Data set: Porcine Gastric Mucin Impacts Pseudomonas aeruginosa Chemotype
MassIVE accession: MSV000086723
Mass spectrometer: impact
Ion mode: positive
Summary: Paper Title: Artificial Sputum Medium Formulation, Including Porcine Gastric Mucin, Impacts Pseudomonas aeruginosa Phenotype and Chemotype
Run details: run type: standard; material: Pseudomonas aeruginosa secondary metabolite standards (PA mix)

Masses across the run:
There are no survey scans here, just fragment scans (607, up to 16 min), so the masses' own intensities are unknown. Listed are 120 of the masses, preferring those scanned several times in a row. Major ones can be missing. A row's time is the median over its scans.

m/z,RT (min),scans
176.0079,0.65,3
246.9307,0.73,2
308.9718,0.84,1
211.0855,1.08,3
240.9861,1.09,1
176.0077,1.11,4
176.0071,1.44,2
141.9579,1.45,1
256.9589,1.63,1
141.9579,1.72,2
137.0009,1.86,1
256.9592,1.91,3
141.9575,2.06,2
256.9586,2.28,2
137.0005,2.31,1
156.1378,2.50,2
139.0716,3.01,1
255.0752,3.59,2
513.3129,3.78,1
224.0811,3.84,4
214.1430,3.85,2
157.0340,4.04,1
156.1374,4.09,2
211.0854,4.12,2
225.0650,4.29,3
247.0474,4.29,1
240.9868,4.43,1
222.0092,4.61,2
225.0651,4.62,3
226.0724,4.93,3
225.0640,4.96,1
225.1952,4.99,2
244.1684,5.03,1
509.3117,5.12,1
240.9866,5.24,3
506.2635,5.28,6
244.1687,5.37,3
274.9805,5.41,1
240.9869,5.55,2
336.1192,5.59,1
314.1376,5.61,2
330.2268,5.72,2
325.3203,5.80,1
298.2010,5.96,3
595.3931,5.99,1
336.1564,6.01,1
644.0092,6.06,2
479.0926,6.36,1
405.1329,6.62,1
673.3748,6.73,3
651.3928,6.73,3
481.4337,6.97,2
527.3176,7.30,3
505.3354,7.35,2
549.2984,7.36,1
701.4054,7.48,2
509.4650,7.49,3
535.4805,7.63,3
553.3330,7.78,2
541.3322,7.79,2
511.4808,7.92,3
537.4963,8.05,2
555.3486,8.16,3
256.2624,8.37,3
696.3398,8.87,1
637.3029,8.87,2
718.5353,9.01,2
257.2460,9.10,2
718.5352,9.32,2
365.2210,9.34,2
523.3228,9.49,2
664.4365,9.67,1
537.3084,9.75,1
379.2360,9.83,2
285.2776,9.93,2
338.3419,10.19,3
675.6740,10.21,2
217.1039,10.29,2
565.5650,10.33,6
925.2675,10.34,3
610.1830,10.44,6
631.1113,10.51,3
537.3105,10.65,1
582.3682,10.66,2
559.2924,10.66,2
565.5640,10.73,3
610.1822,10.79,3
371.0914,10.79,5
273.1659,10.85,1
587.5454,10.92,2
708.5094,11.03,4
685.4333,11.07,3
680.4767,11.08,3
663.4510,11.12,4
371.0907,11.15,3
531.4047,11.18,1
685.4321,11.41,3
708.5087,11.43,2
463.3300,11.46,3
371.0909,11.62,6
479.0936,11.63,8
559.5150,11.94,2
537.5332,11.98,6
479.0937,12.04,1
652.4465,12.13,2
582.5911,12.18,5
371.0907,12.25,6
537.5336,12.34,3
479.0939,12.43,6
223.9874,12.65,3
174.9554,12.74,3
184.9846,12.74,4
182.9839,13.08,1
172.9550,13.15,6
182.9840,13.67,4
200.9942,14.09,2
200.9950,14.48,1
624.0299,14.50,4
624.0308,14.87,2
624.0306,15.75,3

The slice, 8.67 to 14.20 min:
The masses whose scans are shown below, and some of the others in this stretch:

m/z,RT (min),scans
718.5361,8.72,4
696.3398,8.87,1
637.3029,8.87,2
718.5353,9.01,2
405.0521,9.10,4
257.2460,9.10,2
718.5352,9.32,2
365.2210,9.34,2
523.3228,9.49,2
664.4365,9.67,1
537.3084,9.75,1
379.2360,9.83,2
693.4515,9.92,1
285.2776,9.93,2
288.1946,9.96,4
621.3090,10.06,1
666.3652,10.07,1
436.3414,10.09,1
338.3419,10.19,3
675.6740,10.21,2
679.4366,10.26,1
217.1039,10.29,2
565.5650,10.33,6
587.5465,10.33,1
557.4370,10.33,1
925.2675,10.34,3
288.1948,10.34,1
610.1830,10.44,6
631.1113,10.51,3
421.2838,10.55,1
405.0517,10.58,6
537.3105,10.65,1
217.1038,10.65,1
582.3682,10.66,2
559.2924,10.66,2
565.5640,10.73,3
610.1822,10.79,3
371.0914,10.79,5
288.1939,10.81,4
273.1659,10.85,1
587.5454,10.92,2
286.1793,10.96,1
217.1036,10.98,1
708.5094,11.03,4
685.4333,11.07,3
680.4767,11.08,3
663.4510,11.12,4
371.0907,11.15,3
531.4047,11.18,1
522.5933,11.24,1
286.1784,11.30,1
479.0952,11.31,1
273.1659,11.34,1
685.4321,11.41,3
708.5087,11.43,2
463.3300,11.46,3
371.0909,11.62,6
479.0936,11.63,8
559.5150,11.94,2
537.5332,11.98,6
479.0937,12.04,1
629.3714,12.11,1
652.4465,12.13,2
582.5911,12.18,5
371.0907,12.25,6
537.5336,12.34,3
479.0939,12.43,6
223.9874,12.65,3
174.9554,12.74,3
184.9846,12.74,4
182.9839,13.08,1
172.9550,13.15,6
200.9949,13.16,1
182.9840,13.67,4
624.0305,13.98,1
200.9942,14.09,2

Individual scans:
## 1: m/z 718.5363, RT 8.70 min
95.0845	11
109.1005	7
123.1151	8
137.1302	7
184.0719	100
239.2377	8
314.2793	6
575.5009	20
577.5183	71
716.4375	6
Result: Ion formula C39H77NO8P+; adduct and structure open. Likely class: Glycerophospholipids.
Peak formulas, by exact mass:
577.5183 = C37H69O4+
575.5009 = C37H67O4+
184.0719 = C5H15NO4P+
109.1005 = C8H13+
95.0845 = C7H11+

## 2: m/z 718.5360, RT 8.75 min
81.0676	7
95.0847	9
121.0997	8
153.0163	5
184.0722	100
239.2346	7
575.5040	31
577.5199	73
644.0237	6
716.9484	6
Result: Ion formula C39H77NO8P+; adduct and structure open. Likely class: Glycerophospholipids.
Peak formulas, by exact mass:
577.5199 = C37H69O4+
575.5040 = C37H67O4+
184.0722 = C5H15NO4P+
95.0847 = C7H11+

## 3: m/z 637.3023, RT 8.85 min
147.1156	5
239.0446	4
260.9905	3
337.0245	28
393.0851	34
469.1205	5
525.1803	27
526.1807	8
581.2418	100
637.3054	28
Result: Tentative composition C33H51O8P2+.
Possible structures for C33H50O8P2 [M+H]+ (probability):
CC(C)(C)c1ccc(OP2(=O)OCC3(CO2)COP(=O)(Oc2ccc(C(C)(C)C)cc2C(C)(C)C)OC3)c(C(C)(C)C)c1: 0.47
other: 0.53
Peak formulas, by exact mass:
637.3054 = precursor
581.2418 = C29H43O8P2+ (loss of C4H8)
525.1803 = C25H35O8P2+
393.0851 = C15H23O8P2+
337.0245 = C18H10O5P+
239.0446 = C4H17O7P2+
147.1156 = C11H15+

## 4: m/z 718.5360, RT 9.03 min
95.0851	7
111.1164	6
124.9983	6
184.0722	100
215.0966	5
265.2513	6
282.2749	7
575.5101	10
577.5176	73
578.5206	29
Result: Ion formula C39H77NO8P+; adduct and structure open. Likely class: Glycerophospholipids.
Peak formulas, by exact mass:
577.5176 = C37H69O4+
265.2513 = C18H33O+
184.0722 = C5H15NO4P+
111.1164 = C8H15+
95.0851 = C7H11+

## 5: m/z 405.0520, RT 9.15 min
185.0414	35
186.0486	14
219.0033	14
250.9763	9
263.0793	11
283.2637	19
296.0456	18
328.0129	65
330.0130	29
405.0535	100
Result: Ion C24H18ClS2+, likely [M]+ of C24H18ClS2; structure open. This scan alone may not settle the call.
Possible structures for C24H18ClS2 [M]+ (probability):
Clc1ccc(Sc2ccc([S+](c3ccccc3)c3ccccc3)cc2)cc1 (in silico): 0.15
(4-chlorophenyl)-phenyl-(4-phenylsulfanylphenyl)sulfanium, Clc1ccc([S+](c2ccccc2)c2ccc(Sc3ccccc3)cc2)cc1: 0.06
other: 0.79
Peak formulas, by exact mass:
405.0535 = precursor
328.0129 = C18H13ClS2+•
219.0033 = C12H8ClS+
186.0486 = C12H10S+•
185.0414 = C12H9S+

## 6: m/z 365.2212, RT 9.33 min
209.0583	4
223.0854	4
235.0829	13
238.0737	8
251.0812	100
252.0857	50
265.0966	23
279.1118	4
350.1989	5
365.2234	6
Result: Ion C23H29N2O2+, likely [M+H]+ of C23H28N2O2; structure open. Likely class: Anthracenes.
Peak formulas, by exact mass:
365.2234 = precursor
265.0966 = C16H13N2O2+
251.0812 = C15H11N2O2+

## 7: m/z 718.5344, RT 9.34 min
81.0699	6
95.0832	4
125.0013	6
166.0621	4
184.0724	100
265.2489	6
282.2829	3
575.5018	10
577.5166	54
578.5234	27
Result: Ion formula C39H77NO8P+; adduct and structure open. Likely class: Glycerophospholipids.
Peak formulas, by exact mass:
578.5234 = C33H73NO4P+
577.5166 = C37H69O4+
575.5018 = C37H67O4+
184.0724 = C5H15NO4P+
81.0699 = C6H9+

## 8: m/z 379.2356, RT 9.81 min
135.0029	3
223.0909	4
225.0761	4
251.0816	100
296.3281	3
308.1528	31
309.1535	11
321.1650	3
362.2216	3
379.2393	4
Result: Ion C24H31N2O2+, likely [M+H]+ of C24H30N2O2; structure open. This scan alone may not settle the call.
Peak formulas, by exact mass:
379.2393 = precursor
251.0816 = C15H11N2O2+

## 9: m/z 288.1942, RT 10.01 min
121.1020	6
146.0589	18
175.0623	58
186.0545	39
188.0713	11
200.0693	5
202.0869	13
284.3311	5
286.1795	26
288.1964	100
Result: Ion formula C18H26NO2+; adduct and structure open.

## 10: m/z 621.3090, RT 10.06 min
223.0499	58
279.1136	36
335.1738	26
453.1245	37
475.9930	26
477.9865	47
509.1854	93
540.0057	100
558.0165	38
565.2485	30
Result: Tentative composition C33H51O7P2+. Some main peaks are unassigned, so the spectrum may be mixed.

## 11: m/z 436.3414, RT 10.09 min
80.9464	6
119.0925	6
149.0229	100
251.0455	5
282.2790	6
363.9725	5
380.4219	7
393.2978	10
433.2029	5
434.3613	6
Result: Ion formula C26H46NO4+; adduct and structure open. Likely class: Benzene and substituted derivatives.
Peak formulas, by exact mass:
393.2978 = C24H41O4+ (loss of C2H5N)
282.2790 = C18H36NO+
149.0229 = C8H5O3+

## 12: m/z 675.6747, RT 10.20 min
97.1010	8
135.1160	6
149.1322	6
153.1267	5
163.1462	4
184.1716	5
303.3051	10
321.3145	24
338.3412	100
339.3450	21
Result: Ion formula C44H87N2O2+; adduct and structure open. Likely class: Fatty Acyls.
Peak formulas, by exact mass:
338.3412 = C22H44NO+
321.3145 = C22H41O+
303.3051 = C22H39+
153.1267 = C10H17O+
149.1322 = C11H17+
135.1160 = C10H15+
97.1010 = C7H13+

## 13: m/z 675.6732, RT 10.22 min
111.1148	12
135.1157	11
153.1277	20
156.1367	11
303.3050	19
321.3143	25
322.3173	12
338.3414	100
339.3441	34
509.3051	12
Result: A weak lead: FA 22:1 amide, C22H43NO, [2M+H]+. This ion alone may not settle the call.
Peak formulas, by exact mass:
338.3414 = C22H44NO+
321.3143 = C22H41O+
303.3050 = C22H39+
153.1277 = C10H17O+
135.1157 = C10H15+

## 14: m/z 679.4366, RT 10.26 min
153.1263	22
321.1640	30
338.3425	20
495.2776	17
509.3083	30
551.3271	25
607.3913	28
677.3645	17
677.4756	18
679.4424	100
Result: Unknown.

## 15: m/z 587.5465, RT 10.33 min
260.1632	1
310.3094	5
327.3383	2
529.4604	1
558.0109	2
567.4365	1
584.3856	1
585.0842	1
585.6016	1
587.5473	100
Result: Ion formula C36H72N2NaO2+; adduct and structure open. This ion alone may not settle the call.

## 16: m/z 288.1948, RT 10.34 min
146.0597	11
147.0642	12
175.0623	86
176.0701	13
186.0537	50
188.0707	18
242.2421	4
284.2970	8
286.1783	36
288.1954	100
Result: Ion formula C18H26NO2+; adduct and structure open. Likely class: Quinolines and derivatives.
Peak formulas, by exact mass:
288.1954 = precursor
188.0707 = C11H10NO2+
176.0701 = C10H10NO2+
175.0623 = C10H9NO2+•
146.0597 = C9H8NO+

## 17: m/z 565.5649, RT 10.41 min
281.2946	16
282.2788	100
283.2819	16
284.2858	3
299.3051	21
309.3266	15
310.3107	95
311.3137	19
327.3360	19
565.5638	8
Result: [M+H]+ of C36H72N2O2; probably N-[2-(hexadecanoylamino)ethyl]octadecanamide, CCCCCCCCCCCCCCCCCC(=O)NCCNC(=O)CCCCCCCCCCCCCCC or a near isomer. Likely class: Fatty Acyls.
Peak formulas, by exact mass:
565.5638 = precursor
327.3360 = C20H43N2O+
310.3107 = C20H40NO+
309.3266 = C20H41N2+
299.3051 = C18H39N2O+
282.2788 = C18H36NO+
281.2946 = C18H37N2+

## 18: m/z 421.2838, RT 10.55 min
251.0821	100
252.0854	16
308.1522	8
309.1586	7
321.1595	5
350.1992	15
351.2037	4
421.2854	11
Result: Ion C27H37N2O2+, likely [M+H]+ of C27H36N2O2; structure open. Likely class: Anthracenes.
Possible structures for C27H36N2O2 [M+H]+ (probability):
1-(2-ethylhexylamino)-4-(pentylamino)anthracene-9,10-dione, CCCCCNc1ccc(NCC(CC)CCCC)c2c1C(=O)c1ccccc1C2=O: 0.10
CCCCCCCCNc1ccc(NCCCCC)c2c1C(=O)c1ccccc1C2=O (in silico): 0.09
CCCCC(CC)CNc1ccc(NCCC(C)C)c2c1C(=O)c1ccccc1C2=O: 0.09
other: 0.72
Peak formulas, by exact mass:
421.2854 = precursor
350.1992 = C22H26N2O2+•
321.1595 = C20H21N2O2+
309.1586 = C19H21N2O2+
251.0821 = C15H11N2O2+

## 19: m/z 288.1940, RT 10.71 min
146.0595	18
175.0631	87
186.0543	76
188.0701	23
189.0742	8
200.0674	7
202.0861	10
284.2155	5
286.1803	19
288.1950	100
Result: Ion formula C18H26NO2+; adduct and structure open. Likely class: Quinolines and derivatives.
Peak formulas, by exact mass:
288.1950 = precursor
202.0861 = C12H12NO2+ (loss of C6H14)
188.0701 = C11H10NO2+
175.0631 = C10H9NO2+•
146.0595 = C9H8NO+

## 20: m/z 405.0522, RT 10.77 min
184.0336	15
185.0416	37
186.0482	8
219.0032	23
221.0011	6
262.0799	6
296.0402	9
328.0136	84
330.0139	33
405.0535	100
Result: Ion C24H18ClS2+, likely [M]+ of C24H18ClS2; structure open.
Possible structures for C24H18ClS2 [M]+ (probability):
Clc1ccc(Sc2ccc([S+](c3ccccc3)c3ccccc3)cc2)cc1 (in silico): 0.18
(4-chlorophenyl)-phenyl-(4-phenylsulfanylphenyl)sulfanium, Clc1ccc([S+](c2ccccc2)c2ccc(Sc3ccccc3)cc2)cc1: 0.08
other: 0.74
Peak formulas, by exact mass:
405.0535 = precursor
328.0136 = C18H13ClS2+•
296.0402 = C18H13ClS+•
219.0032 = C12H8ClS+
185.0416 = C12H9S+
184.0336 = C12H8S+•

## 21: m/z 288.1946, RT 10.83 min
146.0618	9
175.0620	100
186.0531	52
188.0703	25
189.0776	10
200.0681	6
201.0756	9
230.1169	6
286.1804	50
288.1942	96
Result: Ion formula C18H26NO2+; adduct and structure open. Likely class: Quinolines and derivatives.
Peak formulas, by exact mass:
288.1942 = precursor
230.1169 = C14H16NO2+ (loss of C4H10)
188.0703 = C11H10NO2+
175.0620 = C10H9NO2+•

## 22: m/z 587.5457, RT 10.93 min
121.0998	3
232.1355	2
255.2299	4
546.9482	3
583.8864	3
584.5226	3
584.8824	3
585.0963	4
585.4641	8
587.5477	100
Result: Ion formula C36H72N2NaO2+; adduct and structure open. This ion alone may not settle the call.

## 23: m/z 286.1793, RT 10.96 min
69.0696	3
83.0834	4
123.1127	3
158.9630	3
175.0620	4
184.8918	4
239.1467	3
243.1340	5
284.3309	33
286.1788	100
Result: Tentative composition C18H24NO2+. This spectrum alone may not be enough to confirm it.

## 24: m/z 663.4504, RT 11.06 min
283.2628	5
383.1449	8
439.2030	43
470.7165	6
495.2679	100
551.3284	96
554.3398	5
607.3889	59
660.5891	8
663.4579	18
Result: Tentative composition C42H64O4P+. This scan alone may not settle the call.
Peak formulas, by exact mass:
663.4579 = precursor
607.3889 = C38H56O4P+ (loss of C4H8)
551.3284 = C34H48O4P+
439.2030 = C26H32O4P+

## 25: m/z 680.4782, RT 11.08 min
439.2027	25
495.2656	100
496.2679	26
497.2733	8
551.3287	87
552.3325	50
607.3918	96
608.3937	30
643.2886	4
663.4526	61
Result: [M+NH4]+ of C42H63O4P, probably Tris(2,4-di-tert-butylphenyl)phosphate, CC(C)(C)c1ccc(OP(=O)(Oc2ccc(C(C)(C)C)cc2C(C)(C)C)Oc2ccc(C(C)(C)C)cc2C(C)(C)C)c(C(C)(C)C)c1. Likely class: Organic phosphoric acids and derivatives.
Possible structures for C42H63O4P [M+NH4]+ (probability):
Tris(2,4-di-tert-butylphenyl)phosphate, CC(C)(C)c1ccc(OP(=O)(Oc2ccc(C(C)(C)C)cc2C(C)(C)C)Oc2ccc(C(C)(C)C)cc2C(C)(C)C)c(C(C)(C)C)c1: 0.79
other: 0.21
Peak formulas, by exact mass:
663.4526 = C42H64O4P+ (loss of NH3)
607.3918 = C38H56O4P+ (loss of C4H11N)
552.3325 = C34H49O4P+•
551.3287 = C34H48O4P+
495.2656 = C30H40O4P+
439.2027 = C26H32O4P+

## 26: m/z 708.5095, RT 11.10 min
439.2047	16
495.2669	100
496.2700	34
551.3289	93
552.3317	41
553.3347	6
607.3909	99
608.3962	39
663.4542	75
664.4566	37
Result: Precursor loses C2H7N to 663.4542. Candidate ion formulas, none certain: C44H71NO4P+, score 0.11.

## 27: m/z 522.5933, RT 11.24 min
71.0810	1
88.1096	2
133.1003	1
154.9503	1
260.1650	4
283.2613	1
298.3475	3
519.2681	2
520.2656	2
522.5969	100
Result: Tentative composition C36H76N+. This scan alone may not settle the call.

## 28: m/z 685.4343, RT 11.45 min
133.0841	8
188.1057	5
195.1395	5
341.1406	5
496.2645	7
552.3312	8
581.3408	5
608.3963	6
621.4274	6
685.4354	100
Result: Tentative composition C42H63NaO4P+. This ion alone may not settle the call.

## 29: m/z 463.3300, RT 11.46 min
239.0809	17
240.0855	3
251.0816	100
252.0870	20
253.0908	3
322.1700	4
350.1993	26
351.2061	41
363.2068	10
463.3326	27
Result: [M+H]+ of C30H42N2O2; a weak lead is 1,4-bis(octylamino)anthracene-9,10-dione, CCCCCCCCNc1ccc(NCCCCCCCC)c2c1C(=O)c1ccccc1C2=O or something close to it. Likely class: Anthracenes.
Possible structures for C30H42N2O2 [M+H]+ (probability):
1,4-bis(octylamino)anthracene-9,10-dione, CCCCCCCCNc1ccc(NCCCCCCCC)c2c1C(=O)c1ccccc1C2=O: 0.26
1,4-bis(2-ethylhexylamino)anthracene-9,10-dione, CCCCC(CC)CNc1ccc(NCC(CC)CCCC)c2c1C(=O)c1ccccc1C2=O: 0.26
other: 0.48
Peak formulas, by exact mass:
463.3326 = precursor
363.2068 = C23H27N2O2+
351.2061 = C22H27N2O2+
350.1993 = C22H26N2O2+•
251.0816 = C15H11N2O2+
239.0809 = C14H11N2O2+

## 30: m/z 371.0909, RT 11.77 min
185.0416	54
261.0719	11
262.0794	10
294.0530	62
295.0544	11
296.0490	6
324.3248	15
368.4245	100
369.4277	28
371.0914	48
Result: Tentative composition C24H19S2+.

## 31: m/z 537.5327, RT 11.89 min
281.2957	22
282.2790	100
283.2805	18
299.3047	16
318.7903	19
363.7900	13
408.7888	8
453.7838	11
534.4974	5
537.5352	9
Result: [M+H]+ of C34H68N2O2; a weak lead is N-[2-(hexadecanoylamino)ethyl]hexadecanamide, CCCCCCCCCCCCCCCC(=O)NCCNC(=O)CCCCCCCCCCCCCCC or something close to it. Likely class: Fatty Acyls. This scan alone may not settle the call.
Peak formulas, by exact mass:
537.5352 = precursor
299.3047 = C18H39N2O+
282.2790 = C18H36NO+
281.2957 = C18H37N2+

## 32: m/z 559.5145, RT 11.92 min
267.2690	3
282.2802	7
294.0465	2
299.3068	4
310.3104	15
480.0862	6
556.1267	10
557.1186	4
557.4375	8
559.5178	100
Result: Elutes with scan 31, and the two masses fit one molecule, C34H68N2O2, as [M+H]+ there and [M+Na]+ here. So this ion is probably C34H68N2NaO2+.

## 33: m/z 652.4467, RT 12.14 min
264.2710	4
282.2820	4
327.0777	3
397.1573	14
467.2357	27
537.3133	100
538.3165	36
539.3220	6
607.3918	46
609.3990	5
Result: Candidate ion formulas, none certain: C40H63NO4P+, score 0.10.

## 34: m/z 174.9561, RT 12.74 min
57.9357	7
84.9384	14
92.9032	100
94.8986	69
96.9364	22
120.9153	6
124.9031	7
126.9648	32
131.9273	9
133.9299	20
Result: Reads as inorganic or metal-containing ion.

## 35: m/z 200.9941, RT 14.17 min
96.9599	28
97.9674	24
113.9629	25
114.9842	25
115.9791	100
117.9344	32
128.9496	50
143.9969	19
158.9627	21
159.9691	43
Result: Reads as inorganic or metal-containing ion.

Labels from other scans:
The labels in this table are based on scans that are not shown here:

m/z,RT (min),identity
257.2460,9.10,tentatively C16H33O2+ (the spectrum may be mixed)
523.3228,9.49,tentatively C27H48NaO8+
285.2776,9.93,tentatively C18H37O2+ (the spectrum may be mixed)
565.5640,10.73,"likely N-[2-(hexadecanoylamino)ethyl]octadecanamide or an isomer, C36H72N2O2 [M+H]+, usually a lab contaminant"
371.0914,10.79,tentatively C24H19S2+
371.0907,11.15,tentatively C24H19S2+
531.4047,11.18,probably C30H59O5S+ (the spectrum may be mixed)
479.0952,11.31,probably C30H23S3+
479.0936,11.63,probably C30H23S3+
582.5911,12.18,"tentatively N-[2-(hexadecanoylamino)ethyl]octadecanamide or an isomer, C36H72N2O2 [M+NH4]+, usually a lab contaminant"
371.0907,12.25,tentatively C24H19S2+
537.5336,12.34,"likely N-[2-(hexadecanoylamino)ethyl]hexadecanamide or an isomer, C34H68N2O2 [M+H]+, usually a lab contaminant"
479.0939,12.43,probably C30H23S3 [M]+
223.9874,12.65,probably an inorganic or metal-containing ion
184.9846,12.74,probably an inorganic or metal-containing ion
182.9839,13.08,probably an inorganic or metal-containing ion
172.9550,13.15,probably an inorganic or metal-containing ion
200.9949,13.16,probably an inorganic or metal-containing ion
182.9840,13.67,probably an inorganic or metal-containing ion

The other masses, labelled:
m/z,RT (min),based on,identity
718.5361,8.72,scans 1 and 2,C39H77NO8P+
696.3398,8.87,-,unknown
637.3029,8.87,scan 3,tentatively C33H51O8P2+
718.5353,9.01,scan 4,C39H77NO8P+
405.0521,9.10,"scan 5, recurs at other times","probably C24H18ClS2 [M]+ (perhaps background, or a peak's tail)"
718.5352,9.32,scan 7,C39H77NO8P+
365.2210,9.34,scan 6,probably C23H28N2O2 [M+H]+
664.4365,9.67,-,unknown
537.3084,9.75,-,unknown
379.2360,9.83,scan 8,probably C24H30N2O2 [M+H]+
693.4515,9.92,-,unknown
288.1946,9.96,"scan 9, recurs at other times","probably C18H26NO2+ (perhaps background, or a peak's tail)"
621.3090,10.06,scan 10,tentatively C33H51O7P2+ (the spectrum may be mixed)
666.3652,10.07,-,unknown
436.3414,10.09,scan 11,C26H46NO4+
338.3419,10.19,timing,"probably [M+H]+ of the molecule that gives 675.6740 (tentatively FA 22:1 amide), usually a lab contaminant"
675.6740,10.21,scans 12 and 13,"tentatively FA 22:1 amide, C22H43NO [2M+H]+, usually a lab contaminant"
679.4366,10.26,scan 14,unknown
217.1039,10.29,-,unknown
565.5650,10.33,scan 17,"likely N-[2-(hexadecanoylamino)ethyl]octadecanamide or an isomer, C36H72N2O2 [M+H]+, usually a lab contaminant"
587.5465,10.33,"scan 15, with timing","probably [M+Na]+ of the molecule that gives 565.5650 (likely N-[2-(hexadecanoylamino)ethyl]octadecanamide or an isomer), usually a lab contaminant"
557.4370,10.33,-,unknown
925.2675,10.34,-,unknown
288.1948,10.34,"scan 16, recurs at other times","C18H26NO2+ (perhaps background, or a peak's tail)"
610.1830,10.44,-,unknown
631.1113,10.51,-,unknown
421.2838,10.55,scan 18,probably C27H36N2O2 [M+H]+
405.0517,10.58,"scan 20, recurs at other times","probably C24H18ClS2 [M]+ (perhaps background, or a peak's tail)"
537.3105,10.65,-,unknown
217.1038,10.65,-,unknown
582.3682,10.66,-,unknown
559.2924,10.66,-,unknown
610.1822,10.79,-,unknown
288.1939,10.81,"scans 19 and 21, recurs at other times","C18H26NO2+ (perhaps background, or a peak's tail)"
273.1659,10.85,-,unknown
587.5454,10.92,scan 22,probably C36H72N2NaO2+
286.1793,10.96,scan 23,tentatively C18H24NO2+
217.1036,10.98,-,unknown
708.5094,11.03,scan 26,unknown
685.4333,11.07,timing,"probably [M+Na]+ of the molecule that gives 680.4767 (likely Tris(2,4-di-tert-butylphenyl)phosphate), usually a lab contaminant"
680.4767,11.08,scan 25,"likely Tris(2,4-di-tert-butylphenyl)phosphate, C42H63O4P [M+NH4]+, usually a lab contaminant"
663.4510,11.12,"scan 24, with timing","probably [M+H]+ of the molecule that gives 680.4767 (likely Tris(2,4-di-tert-butylphenyl)phosphate), usually a lab contaminant"
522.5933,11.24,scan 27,tentatively C36H76N+
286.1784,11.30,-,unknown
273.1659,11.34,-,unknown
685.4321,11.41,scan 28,tentatively C42H63NaO4P+
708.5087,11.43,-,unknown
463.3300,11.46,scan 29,"tentatively 1,4-bis(octylamino)anthracene-9,10-dione or an isomer, C30H42N2O2 [M+H]+, usually a lab contaminant"
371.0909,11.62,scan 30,tentatively C24H19S2+
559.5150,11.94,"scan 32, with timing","probably [M+Na]+ of the molecule that gives 537.5332 (tentatively N-[2-(hexadecanoylamino)ethyl]hexadecanamide or an isomer), usually a lab contaminant"
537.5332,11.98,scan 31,"tentatively N-[2-(hexadecanoylamino)ethyl]hexadecanamide or an isomer, C34H68N2O2 [M+H]+, usually a lab contaminant"
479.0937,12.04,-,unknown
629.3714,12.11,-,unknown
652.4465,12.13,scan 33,unknown
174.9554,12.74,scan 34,probably an inorganic or metal-containing ion
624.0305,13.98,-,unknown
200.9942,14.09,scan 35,probably an inorganic or metal-containing ion

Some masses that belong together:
- At 10.21 min, 2 masses probably come from one molecule, tentatively FA 22:1 amide (C22H43NO), usually a lab contaminant: 675.6740 [2M+H]+ and 338.3419 [M+H]+.
- At 10.33 min, 2 masses probably come from one molecule, likely N-[2-(hexadecanoylamino)ethyl]octadecanamide or an isomer (C36H72N2O2), usually a lab contaminant: 565.5650 [M+H]+ and 587.5465 [M+Na]+.
- At 11.08 min, 3 masses probably come from one molecule, likely Tris(2,4-di-tert-butylphenyl)phosphate (C42H63O4P), usually a lab contaminant: 680.4767 [M+NH4]+, 663.4510 [M+H]+ and 685.4333 [M+Na]+.
- At 11.98 min, 2 masses probably come from one molecule, tentatively N-[2-(hexadecanoylamino)ethyl]hexadecanamide or an isomer (C34H68N2O2), usually a lab contaminant: 537.5332 [M+H]+ and 559.5150 [M+Na]+.